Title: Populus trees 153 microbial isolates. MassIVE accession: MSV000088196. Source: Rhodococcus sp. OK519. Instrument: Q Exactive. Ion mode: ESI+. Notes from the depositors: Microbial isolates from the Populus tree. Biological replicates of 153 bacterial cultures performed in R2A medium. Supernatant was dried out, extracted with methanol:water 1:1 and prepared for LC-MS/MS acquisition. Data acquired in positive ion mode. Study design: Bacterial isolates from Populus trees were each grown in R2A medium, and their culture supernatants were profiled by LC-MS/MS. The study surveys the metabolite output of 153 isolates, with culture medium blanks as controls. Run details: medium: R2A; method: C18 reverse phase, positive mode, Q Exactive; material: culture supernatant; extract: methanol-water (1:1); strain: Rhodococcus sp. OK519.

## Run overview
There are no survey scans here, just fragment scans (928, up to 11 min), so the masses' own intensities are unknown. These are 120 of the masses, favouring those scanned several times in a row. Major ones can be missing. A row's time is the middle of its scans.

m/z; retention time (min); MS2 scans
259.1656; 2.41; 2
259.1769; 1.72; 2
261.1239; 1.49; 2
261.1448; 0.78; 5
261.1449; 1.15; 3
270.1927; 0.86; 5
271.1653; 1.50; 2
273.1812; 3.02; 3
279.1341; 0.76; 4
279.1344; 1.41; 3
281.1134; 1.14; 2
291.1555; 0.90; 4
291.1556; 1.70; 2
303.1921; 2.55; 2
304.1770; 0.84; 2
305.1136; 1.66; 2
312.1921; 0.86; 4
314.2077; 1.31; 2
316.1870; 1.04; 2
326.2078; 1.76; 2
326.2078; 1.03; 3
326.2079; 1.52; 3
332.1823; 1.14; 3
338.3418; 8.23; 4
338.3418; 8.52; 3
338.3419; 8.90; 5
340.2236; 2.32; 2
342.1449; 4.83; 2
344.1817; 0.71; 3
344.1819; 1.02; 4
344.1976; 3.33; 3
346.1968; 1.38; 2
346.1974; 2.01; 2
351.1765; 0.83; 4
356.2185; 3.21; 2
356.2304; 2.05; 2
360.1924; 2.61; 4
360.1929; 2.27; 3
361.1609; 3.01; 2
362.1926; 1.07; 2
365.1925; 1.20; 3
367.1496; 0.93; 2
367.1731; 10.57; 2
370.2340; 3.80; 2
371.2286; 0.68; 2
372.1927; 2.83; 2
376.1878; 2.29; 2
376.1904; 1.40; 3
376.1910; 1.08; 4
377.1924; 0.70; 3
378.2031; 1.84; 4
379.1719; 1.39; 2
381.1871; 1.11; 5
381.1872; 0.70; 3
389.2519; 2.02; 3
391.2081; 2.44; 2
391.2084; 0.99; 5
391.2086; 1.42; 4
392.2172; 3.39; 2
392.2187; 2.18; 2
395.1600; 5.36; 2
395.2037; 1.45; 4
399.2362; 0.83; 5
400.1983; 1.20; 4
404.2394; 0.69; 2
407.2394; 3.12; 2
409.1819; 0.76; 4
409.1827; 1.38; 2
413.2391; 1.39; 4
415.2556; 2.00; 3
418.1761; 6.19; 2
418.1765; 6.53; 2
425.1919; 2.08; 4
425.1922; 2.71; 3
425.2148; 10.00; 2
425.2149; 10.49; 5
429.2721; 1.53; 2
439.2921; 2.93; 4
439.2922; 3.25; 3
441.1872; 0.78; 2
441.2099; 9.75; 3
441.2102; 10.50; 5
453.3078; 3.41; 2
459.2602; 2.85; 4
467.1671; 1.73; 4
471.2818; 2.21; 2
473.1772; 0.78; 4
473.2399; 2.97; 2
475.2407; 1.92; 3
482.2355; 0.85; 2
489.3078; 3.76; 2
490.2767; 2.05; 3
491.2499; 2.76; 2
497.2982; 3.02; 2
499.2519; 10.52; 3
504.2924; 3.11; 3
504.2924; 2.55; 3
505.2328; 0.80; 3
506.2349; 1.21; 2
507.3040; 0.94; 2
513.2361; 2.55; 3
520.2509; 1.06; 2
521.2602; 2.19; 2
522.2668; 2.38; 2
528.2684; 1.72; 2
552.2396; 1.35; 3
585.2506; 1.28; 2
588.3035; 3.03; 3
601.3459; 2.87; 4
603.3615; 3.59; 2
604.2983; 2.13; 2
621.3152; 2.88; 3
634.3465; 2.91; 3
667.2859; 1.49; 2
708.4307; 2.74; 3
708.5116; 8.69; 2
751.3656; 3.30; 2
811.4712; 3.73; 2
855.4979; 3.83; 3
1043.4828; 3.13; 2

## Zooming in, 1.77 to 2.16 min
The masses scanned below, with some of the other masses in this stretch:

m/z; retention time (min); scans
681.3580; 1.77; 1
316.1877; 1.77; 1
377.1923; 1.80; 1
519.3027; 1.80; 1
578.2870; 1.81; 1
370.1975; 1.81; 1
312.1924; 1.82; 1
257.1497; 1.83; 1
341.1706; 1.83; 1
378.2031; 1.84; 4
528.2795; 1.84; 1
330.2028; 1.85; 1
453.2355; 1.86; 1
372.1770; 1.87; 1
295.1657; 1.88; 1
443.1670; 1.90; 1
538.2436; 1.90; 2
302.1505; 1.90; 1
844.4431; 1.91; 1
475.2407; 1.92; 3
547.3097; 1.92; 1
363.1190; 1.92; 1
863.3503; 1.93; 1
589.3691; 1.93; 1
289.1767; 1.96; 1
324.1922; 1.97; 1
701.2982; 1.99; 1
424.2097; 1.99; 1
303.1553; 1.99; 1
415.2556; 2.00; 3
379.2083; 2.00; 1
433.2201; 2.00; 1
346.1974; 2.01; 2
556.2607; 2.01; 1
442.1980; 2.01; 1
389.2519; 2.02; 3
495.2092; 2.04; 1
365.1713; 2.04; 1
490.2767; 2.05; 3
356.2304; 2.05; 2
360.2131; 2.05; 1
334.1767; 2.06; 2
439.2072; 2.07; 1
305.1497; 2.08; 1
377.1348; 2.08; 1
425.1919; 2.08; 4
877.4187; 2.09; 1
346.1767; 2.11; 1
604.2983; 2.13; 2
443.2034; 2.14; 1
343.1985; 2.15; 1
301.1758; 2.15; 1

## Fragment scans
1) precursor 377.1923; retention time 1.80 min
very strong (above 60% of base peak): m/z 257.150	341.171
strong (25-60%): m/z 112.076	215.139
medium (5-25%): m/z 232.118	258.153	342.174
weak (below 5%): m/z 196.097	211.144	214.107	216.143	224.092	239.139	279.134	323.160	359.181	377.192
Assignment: Ion C16H29N2O8+, likely [M+H]+ of C16H28N2O8; structure open.
Peaks: m/z 112.076 C6H10NO+; m/z 211.144 C11H19N2O2+; m/z 215.139 C10H19N2O3+; m/z 232.118 C10H18NO5+; m/z 257.150 C12H21N2O4+; m/z 341.171 C16H25N2O6+ loss of 2 H2O; m/z 359.181 C16H27N2O7+ loss of H2O; m/z 377.192 C16H29N2O8+ (precursor)

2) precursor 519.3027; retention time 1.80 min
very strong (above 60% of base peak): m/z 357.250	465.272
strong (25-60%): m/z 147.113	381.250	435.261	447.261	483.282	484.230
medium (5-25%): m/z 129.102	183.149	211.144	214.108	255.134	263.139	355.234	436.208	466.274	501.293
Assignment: Ion C23H43N4O9+, likely [M+H]+ of C23H42N4O9; structure open.
Peaks: m/z 147.113 C6H15N2O2+; m/z 183.149 C10H19N2O+; m/z 211.144 C11H19N2O2+; m/z 214.108 C10H16NO4+; m/z 255.134 C12H19N2O4+; m/z 263.139 C14H19N2O3+; m/z 355.234 C17H31N4O4+; m/z 357.250 C17H33N4O4+; m/z 381.250 C19H33N4O4+; m/z 465.272 C23H37N4O6+ loss of 3 H2O; m/z 483.282 C23H39N4O7+ loss of 2 H2O; m/z 501.293 C23H41N4O8+ loss of H2O

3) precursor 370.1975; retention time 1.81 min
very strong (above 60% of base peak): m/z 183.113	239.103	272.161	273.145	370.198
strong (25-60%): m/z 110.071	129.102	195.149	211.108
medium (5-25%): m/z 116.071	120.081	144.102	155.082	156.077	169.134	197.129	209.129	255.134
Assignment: Ion C17H28N3O6+, likely [M+H]+ of C17H27N3O6; structure open.
Peaks: m/z 110.071 C5H8N3+; m/z 116.071 C5H10NO2+; m/z 144.102 C7H14NO2+; m/z 155.082 C7H11N2O2+; m/z 156.077 C6H10N3O2+; m/z 169.134 C9H17N2O+; m/z 183.113 C9H15N2O2+; m/z 195.149 C11H19N2O+; m/z 197.129 C10H17N2O2+; m/z 209.129 C11H17N2O2+; m/z 211.108 C10H15N2O3+; m/z 239.103 C11H15N2O4+; m/z 255.134 C12H19N2O4+; m/z 272.161 C12H22N3O4+ loss of C5H6O2; m/z 273.145 C12H21N2O5+ loss of C5H7NO; m/z 370.198 C17H28N3O6+ (precursor)

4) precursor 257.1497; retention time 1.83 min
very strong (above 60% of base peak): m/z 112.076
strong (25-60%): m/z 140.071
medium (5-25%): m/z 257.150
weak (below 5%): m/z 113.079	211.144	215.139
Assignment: Ion formula C12H21N2O4+; adduct and structure open. Likely class: Carboxylic acids and derivatives.
Peaks: m/z 112.076 C6H10NO+; m/z 140.071 C7H10NO2+; m/z 211.144 C11H19N2O2+ loss of CH2O2; m/z 257.150 C12H21N2O4+ (precursor)

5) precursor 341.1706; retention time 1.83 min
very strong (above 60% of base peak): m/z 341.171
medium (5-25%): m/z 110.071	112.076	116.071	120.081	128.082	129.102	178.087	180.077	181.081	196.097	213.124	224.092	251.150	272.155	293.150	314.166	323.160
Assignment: Ion formula C16H25N2O6+; adduct and structure open.
Peaks: m/z 112.076 C6H10NO+; m/z 116.071 C5H10NO2+; m/z 178.087 C10H12NO2+; m/z 196.097 C10H14NO3+; m/z 213.124 C10H17N2O3+; m/z 224.092 C11H14NO4+; m/z 293.150 C15H21N2O4+ loss of CH4O2; m/z 323.160 C16H23N2O5+ loss of H2O; m/z 341.171 C16H25N2O6+ (precursor)

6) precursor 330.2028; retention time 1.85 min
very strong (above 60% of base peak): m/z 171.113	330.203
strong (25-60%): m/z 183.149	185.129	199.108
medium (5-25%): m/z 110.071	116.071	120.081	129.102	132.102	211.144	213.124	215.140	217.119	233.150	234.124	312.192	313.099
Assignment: Ion C15H28N3O5+, likely [M+H]+ of C15H27N3O5; structure open.
Peaks: m/z 110.071 C5H8N3+; m/z 116.071 C5H10NO2+; m/z 132.102 C6H14NO2+; m/z 171.113 C8H15N2O2+; m/z 183.149 C10H19N2O+; m/z 185.129 C9H17N2O2+; m/z 199.108 C9H15N2O3+; m/z 211.144 C11H19N2O2+; m/z 213.124 C10H17N2O3+; m/z 215.140 C10H19N2O3+; m/z 217.119 C9H17N2O4+; m/z 233.150 C10H21N2O4+ loss of C5H7NO; m/z 234.124 C12H16N3O2+; m/z 312.192 C15H26N3O4+ loss of H2O; m/z 330.203 C15H28N3O5+ (precursor)
Candidates for C15H27N3O5 [M+H]+, with the chance of each: 10% Leu-Pro-Thr, CC(C)CC(N)C(=O)N1CCCC1C(=O)NC(C(=O)O)C(C)O; 5% Ile-Pro-Thr, CCC(C)C(N)C(=O)N1CCCC1C(=O)NC(C(=O)O)C(C)O; 85% something else

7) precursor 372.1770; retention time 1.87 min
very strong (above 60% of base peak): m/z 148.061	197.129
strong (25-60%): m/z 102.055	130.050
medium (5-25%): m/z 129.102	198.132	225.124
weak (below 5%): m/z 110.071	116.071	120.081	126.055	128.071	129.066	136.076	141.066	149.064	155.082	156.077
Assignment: Ion C16H26N3O7+, likely [M+H]+ of C16H25N3O7; structure open. Likely class: Polypeptides.
Peaks: m/z 102.055 C4H8NO2+; m/z 126.055 C6H8NO2+; m/z 129.066 C5H9N2O2+; m/z 130.050 C5H8NO3+; m/z 148.061 C5H10NO4+; m/z 197.129 C10H17N2O2+; m/z 225.124 C11H17N2O3+
Candidates for C16H25N3O7 [M+H]+, with the chance of each: 11% CC(C)CC(NC(=O)C1CCC(=O)N1)C(=O)NC(CCC(=O)O)C(=O)O (in silico); 3% CCC(C)C(NC(=O)C1CCC(=O)N1)C(=O)NC(CCC(=O)O)C(=O)O (in silico); 86% something else

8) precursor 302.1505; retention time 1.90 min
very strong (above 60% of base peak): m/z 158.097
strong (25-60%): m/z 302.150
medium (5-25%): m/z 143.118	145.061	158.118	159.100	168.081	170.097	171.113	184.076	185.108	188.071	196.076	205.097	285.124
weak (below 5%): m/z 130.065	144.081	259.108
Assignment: Ion C16H20N3O3+, likely [M+H]+ of C16H19N3O3; structure open.
Peaks: m/z 130.065 C9H8N+; m/z 143.118 C7H15N2O+; m/z 144.081 C10H10N+; m/z 145.061 C5H9N2O3+; m/z 158.097 C11H12N+; m/z 158.118 C8H16NO2+; m/z 168.081 C12H10N+; m/z 170.097 C12H12N+; m/z 171.113 C8H15N2O2+; m/z 184.076 C12H10NO+; m/z 185.108 C12H13N2+; m/z 188.071 C11H10NO2+; m/z 196.076 C13H10NO+; m/z 205.097 C11H13N2O2+ loss of C5H7NO; m/z 259.108 C14H15N2O3+ loss of C2H5N; m/z 285.124 C16H17N2O3+ loss of NH3; m/z 302.150 C16H20N3O3+ (precursor)
Candidates for C16H19N3O3 [M+H]+, with the chance of each: 16% CC(NC(=O)C1Cc2c([nH]c3ccccc23)C(C)N1)C(=O)O (in silico); 84% something else

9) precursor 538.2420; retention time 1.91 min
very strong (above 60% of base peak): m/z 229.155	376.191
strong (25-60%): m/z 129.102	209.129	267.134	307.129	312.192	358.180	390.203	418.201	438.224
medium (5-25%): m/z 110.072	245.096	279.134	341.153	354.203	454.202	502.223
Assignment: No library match. No confident formula. Losses from the precursor: 2 H2O to 502.223, C6H10O5 to 376.191, C6H12O6 to 358.180. Fragments with one fitting formula: 110.072 C5H8N3+. Often a marker: 110.072 (histidine immonium); isomers are possible.

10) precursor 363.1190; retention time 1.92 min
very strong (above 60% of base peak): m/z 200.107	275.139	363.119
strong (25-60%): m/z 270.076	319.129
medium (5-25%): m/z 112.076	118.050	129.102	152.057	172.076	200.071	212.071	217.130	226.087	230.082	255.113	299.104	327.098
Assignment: Tentative composition C17H19N2O7+.
Peaks: m/z 112.076 C6H10NO+; m/z 118.050 C4H8NO3+; m/z 172.076 C11H10NO+; m/z 200.071 C12H10NO2+; m/z 200.107 C13H14NO+; m/z 212.071 C13H10NO2+; m/z 226.087 C14H12NO2+; m/z 230.082 C13H12NO3+; m/z 255.113 C15H15N2O2+; m/z 270.076 C15H12NO4+ loss of C2H7NO3; m/z 275.139 C15H19N2O3+ loss of C2O4; m/z 299.104 C16H15N2O4+ loss of CH2O2 + H2O; m/z 319.129 C16H19N2O5+ loss of CO2; m/z 327.098 C17H15N2O5+ loss of 2 H2O; m/z 363.119 C17H19N2O7+ (precursor)

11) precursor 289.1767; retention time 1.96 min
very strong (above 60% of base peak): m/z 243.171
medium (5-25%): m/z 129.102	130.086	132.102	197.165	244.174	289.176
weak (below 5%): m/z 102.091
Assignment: Tentative composition C13H25N2O5+.
Peaks: m/z 130.086 C6H12NO2+; m/z 132.102 C6H14NO2+; m/z 197.165 C11H21N2O+ loss of C2H4O4; m/z 243.171 C12H23N2O3+ loss of CH2O2; m/z 289.176 C13H25N2O5+ (precursor)

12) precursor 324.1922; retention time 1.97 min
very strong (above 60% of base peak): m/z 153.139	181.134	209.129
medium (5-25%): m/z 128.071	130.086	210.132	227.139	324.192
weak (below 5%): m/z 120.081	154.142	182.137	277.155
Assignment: Ion C16H26N3O4+, likely [M+H]+ of C16H25N3O4; structure open. Likely class: Carboxylic acids and derivatives.
Peaks: m/z 128.071 C6H10NO2+; m/z 130.086 C6H12NO2+; m/z 153.139 C9H17N2+; m/z 181.134 C10H17N2O+; m/z 209.129 C11H17N2O2+; m/z 227.139 C11H19N2O3+ loss of C5H7NO; m/z 277.155 C15H21N2O3+ loss of CH5NO; m/z 324.192 C16H26N3O4+ (precursor)

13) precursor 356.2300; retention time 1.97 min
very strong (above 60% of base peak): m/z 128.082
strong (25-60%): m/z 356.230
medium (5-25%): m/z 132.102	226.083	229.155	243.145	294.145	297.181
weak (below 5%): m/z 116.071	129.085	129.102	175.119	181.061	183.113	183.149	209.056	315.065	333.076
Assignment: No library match. No confident formula. Fragments with one fitting formula: 132.102 C6H14NO2+, 128.082 C5H10N3O+.

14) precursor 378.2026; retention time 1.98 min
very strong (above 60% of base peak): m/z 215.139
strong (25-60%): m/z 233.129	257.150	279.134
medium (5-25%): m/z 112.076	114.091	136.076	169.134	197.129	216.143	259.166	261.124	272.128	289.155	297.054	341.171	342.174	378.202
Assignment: Ion formula C19H28N3O5+; adduct and structure open. May be an in-source fragment.
Peaks: m/z 112.076 C6H10NO+; m/z 114.091 C6H12NO+; m/z 136.076 C8H10NO+; m/z 169.134 C9H17N2O+; m/z 197.129 C10H17N2O2+; m/z 215.139 C10H19N2O3+; m/z 233.129 C13H17N2O2+; m/z 257.150 C12H21N2O4+; m/z 259.166 C12H23N2O4+; m/z 261.124 C14H17N2O3+; m/z 272.128 C16H18NO3+; m/z 279.134 C14H19N2O4+ loss of C5H9NO; m/z 289.155 C16H21N2O3+ loss of C3H7NO2; m/z 378.202 C19H28N3O5+ (precursor)

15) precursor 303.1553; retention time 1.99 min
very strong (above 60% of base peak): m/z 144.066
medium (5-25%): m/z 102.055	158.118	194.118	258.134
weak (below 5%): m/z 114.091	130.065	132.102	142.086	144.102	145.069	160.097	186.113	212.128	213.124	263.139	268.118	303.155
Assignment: Ion C13H23N2O6+, likely [M+H]+ of C13H22N2O6; structure open. Likely class: Carboxylic acids and derivatives.
Peaks: m/z 102.055 C4H8NO2+; m/z 114.091 C6H12NO+; m/z 144.066 C6H10NO3+; m/z 158.118 C8H16NO2+; m/z 160.097 C7H14NO3+; m/z 194.118 C11H16NO2+; m/z 213.124 C10H17N2O3+ loss of C3H6O3; m/z 258.134 C12H20NO5+ loss of CH3NO; m/z 303.155 C13H23N2O6+ (precursor)

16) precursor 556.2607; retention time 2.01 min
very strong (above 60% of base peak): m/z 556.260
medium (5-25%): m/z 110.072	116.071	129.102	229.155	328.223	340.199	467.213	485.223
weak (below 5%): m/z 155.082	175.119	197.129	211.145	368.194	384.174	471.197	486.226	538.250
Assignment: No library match. No confident formula. Losses from the precursor: H2O to 538.250. Fragments with one fitting formula: 155.082 C7H11N2O2+, 116.071 C5H10NO2+, 110.072 C5H8N3+. Often a marker: 110.072 (histidine immonium); isomers are possible.

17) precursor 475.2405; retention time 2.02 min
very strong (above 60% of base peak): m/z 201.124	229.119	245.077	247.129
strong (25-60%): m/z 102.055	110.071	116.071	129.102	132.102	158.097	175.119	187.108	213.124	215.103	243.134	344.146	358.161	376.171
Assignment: Ion C20H35N4O9+, likely [M+H]+ of C20H34N4O9; structure open. Likely class: Polypeptides.
Peaks: m/z 102.055 C4H8NO2+; m/z 110.071 C5H8N3+; m/z 116.071 C5H10NO2+; m/z 132.102 C6H14NO2+; m/z 158.097 C11H12N+; m/z 175.119 C6H15N4O2+; m/z 187.108 C8H15N2O3+; m/z 201.124 C9H17N2O3+; m/z 213.124 C10H17N2O3+; m/z 215.103 C9H15N2O4+; m/z 229.119 C10H17N2O4+; m/z 243.134 C11H19N2O4+; m/z 245.077 C9H13N2O6+; m/z 247.129 C10H19N2O5+; m/z 344.146 C14H22N3O7+; m/z 358.161 C15H24N3O7+; m/z 376.171 C15H26N3O8+ loss of C5H9NO

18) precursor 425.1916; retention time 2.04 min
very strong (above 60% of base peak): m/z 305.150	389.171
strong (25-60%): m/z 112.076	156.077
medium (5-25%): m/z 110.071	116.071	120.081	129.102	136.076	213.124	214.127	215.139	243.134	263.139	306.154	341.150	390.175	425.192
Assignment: Ion C20H29N2O8+, likely [M+H]+ of C20H28N2O8; structure open. Likely class: Carboxylic acids and derivatives.
Peaks: m/z 112.076 C6H10NO+; m/z 116.071 C5H10NO2+; m/z 136.076 C8H10NO+; m/z 213.124 C10H17N2O3+; m/z 215.139 C10H19N2O3+; m/z 243.134 C11H19N2O4+; m/z 263.139 C14H19N2O3+; m/z 305.150 C16H21N2O4+; m/z 341.150 C19H21N2O4+; m/z 389.171 C20H25N2O6+ loss of 2 H2O; m/z 425.192 C20H29N2O8+ (precursor)

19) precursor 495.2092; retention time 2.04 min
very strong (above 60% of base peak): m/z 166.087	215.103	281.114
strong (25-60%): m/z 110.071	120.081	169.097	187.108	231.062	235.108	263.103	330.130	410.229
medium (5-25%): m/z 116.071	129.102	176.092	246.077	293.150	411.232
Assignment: Ion C22H31N4O9+, likely [M+H]+ of C22H30N4O9; structure open. Likely class: Polypeptides.
Peaks: m/z 110.071 C5H8N3+; m/z 116.071 C5H10NO2+; m/z 166.087 C9H12NO2+; m/z 169.097 C8H13N2O2+; m/z 176.092 C7H14NO4+; m/z 187.108 C8H15N2O3+; m/z 215.103 C9H15N2O4+; m/z 231.062 C8H11N2O6+; m/z 235.108 C12H15N2O3+; m/z 246.077 C13H12NO4+; m/z 263.103 C13H15N2O4+; m/z 281.114 C13H17N2O5+; m/z 293.150 C15H21N2O4+; m/z 330.130 C13H20N3O7+
Candidates for C22H30N4O9 [M+H]+, with the chance of each: 16% CC(C)C(N)C(=O)NC(CC(=O)O)C(=O)NC(CC(=O)O)C(=O)NC(Cc1ccccc1)C(=O)O (in silico); 84% something else

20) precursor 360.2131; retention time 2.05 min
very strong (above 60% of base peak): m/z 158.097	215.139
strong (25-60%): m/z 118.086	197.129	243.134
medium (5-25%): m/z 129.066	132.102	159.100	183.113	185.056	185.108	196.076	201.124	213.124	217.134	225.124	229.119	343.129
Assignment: Ion C16H30N3O6+, likely [M+H]+ of C16H29N3O6; structure open.
Peaks: m/z 118.086 C5H12NO2+; m/z 129.066 C5H9N2O2+; m/z 132.102 C6H14NO2+; m/z 158.097 C11H12N+; m/z 183.113 C9H15N2O2+; m/z 185.056 C7H9N2O4+; m/z 185.108 C12H13N2+; m/z 196.076 C13H10NO+; m/z 197.129 C10H17N2O2+; m/z 201.124 C9H17N2O3+; m/z 213.124 C10H17N2O3+; m/z 215.139 C10H19N2O3+; m/z 217.134 C13H17N2O+; m/z 225.124 C11H17N2O3+; m/z 229.119 C10H17N2O4+; m/z 243.134 C11H19N2O4+

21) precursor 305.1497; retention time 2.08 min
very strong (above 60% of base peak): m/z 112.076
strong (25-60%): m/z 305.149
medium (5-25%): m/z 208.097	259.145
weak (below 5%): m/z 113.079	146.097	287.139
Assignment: Ion formula C16H21N2O4+; adduct and structure open. Likely class: Carboxylic acids and derivatives.
Peaks: m/z 112.076 C6H10NO+; m/z 208.097 C11H14NO3+ loss of C5H7NO; m/z 259.145 C15H19N2O2+ loss of CH2O2; m/z 287.139 C16H19N2O3+ loss of H2O; m/z 305.149 C16H21N2O4+ (precursor)

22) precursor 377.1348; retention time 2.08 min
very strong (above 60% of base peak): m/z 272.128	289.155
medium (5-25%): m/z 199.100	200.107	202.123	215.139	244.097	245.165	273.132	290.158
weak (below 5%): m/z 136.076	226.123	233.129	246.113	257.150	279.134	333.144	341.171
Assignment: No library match. Tentative formulas, best first: C18H21N2O7+, score 0.64. The first would be C18H20N2O7 as [M+H]+. If C18H21N2O7+: fragment formulas: 333.144 C17H21N2O5+, 289.155 C16H21N2O3+, 279.134 C14H19N2O4+, 272.128 C16H18NO3+, 245.165 C15H21N2O+, 244.097 C14H14NO3+, 233.129 C13H17N2O2+, 226.123 C15H16NO+, 202.123 C13H16NO+, 200.107 C13H14NO+.

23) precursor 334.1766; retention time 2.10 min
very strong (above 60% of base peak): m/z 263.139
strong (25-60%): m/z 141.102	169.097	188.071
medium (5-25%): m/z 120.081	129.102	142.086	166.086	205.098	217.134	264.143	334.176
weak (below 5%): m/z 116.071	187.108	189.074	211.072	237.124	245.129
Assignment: Ion C17H24N3O4+, likely [M+H]+ of C17H23N3O4; structure open.
Peaks: m/z 141.102 C7H13N2O+; m/z 142.086 C7H12NO2+; m/z 166.086 C9H12NO2+; m/z 169.097 C8H13N2O2+; m/z 187.108 C8H15N2O3+; m/z 188.071 C11H10NO2+; m/z 205.098 C11H13N2O2+; m/z 211.072 C9H11N2O4+; m/z 217.134 C13H17N2O+; m/z 237.124 C12H17N2O3+ loss of C5H7NO; m/z 245.129 C14H17N2O2+ loss of C3H7NO2; m/z 263.139 C14H19N2O3+ loss of C3H5NO; m/z 334.176 C17H24N3O4+ (precursor)

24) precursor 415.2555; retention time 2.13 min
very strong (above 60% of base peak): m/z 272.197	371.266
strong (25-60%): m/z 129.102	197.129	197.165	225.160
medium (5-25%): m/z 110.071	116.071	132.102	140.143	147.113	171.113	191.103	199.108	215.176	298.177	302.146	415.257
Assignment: Tentative composition C19H35N4O6+.
Peaks: m/z 110.071 C5H8N3+; m/z 116.071 C5H10NO2+; m/z 132.102 C6H14NO2+; m/z 140.143 C9H18N+; m/z 147.113 C6H15N2O2+; m/z 171.113 C8H15N2O2+; m/z 191.103 C7H15N2O4+; m/z 197.129 C10H17N2O2+; m/z 197.165 C11H21N2O+; m/z 199.108 C9H15N2O3+; m/z 215.176 C11H23N2O2+; m/z 225.160 C12H21N2O2+; m/z 272.197 C13H26N3O3+; m/z 298.177 C14H24N3O4+; m/z 302.146 C13H22N2O6+•; m/z 371.266 C18H35N4O4+ loss of CO2; m/z 415.257 C19H35N4O6+ (precursor)

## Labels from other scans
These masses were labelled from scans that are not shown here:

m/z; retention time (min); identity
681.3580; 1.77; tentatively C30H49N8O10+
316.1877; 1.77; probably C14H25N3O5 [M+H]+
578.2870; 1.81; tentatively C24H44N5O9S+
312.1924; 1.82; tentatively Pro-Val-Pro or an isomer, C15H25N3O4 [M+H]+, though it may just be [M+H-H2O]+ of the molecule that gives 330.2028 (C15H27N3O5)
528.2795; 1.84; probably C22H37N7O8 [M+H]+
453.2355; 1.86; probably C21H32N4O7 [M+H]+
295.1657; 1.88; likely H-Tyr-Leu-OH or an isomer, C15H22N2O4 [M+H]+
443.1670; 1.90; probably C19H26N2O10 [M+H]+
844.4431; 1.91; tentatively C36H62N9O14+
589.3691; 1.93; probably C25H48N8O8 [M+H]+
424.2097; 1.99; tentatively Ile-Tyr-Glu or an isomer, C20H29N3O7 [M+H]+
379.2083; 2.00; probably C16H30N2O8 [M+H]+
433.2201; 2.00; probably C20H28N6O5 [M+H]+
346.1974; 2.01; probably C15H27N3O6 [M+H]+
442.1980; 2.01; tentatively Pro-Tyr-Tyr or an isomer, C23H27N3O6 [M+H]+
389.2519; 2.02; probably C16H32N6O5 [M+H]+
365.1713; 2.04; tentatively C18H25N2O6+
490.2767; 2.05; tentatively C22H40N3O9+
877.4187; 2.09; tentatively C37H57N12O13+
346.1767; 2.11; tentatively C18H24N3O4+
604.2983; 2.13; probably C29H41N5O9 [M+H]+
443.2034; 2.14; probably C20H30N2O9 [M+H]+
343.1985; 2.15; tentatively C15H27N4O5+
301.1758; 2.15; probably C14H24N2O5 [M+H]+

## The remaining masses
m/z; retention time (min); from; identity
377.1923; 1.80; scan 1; probably C16H28N2O8 [M+H]+
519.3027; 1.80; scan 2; probably C23H42N4O9 [M+H]+
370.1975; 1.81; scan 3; probably C17H27N3O6 [M+H]+
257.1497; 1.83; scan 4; C12H21N2O4+
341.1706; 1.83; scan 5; C16H25N2O6+
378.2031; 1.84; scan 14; C19H28N3O5+
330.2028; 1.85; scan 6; probably C15H27N3O5 [M+H]+
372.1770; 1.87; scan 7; probably C16H25N3O7 [M+H]+
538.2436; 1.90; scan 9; unknown
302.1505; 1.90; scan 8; probably C16H19N3O3 [M+H]+
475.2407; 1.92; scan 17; probably C20H34N4O9 [M+H]+
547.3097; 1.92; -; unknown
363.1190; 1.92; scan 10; tentatively C17H19N2O7+
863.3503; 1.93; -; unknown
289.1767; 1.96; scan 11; tentatively C13H25N2O5+
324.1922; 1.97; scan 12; probably C16H25N3O4 [M+H]+
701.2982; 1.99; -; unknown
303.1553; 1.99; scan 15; probably C13H22N2O6 [M+H]+
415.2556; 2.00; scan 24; tentatively C19H35N4O6+
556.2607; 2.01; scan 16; unknown
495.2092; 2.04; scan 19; probably C22H30N4O9 [M+H]+
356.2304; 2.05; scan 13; unknown
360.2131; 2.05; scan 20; probably C16H29N3O6 [M+H]+
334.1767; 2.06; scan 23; probably C17H23N3O4 [M+H]+
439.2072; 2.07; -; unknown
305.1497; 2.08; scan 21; C16H21N2O4+
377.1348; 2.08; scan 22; unknown
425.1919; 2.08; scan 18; probably C20H28N2O8 [M+H]+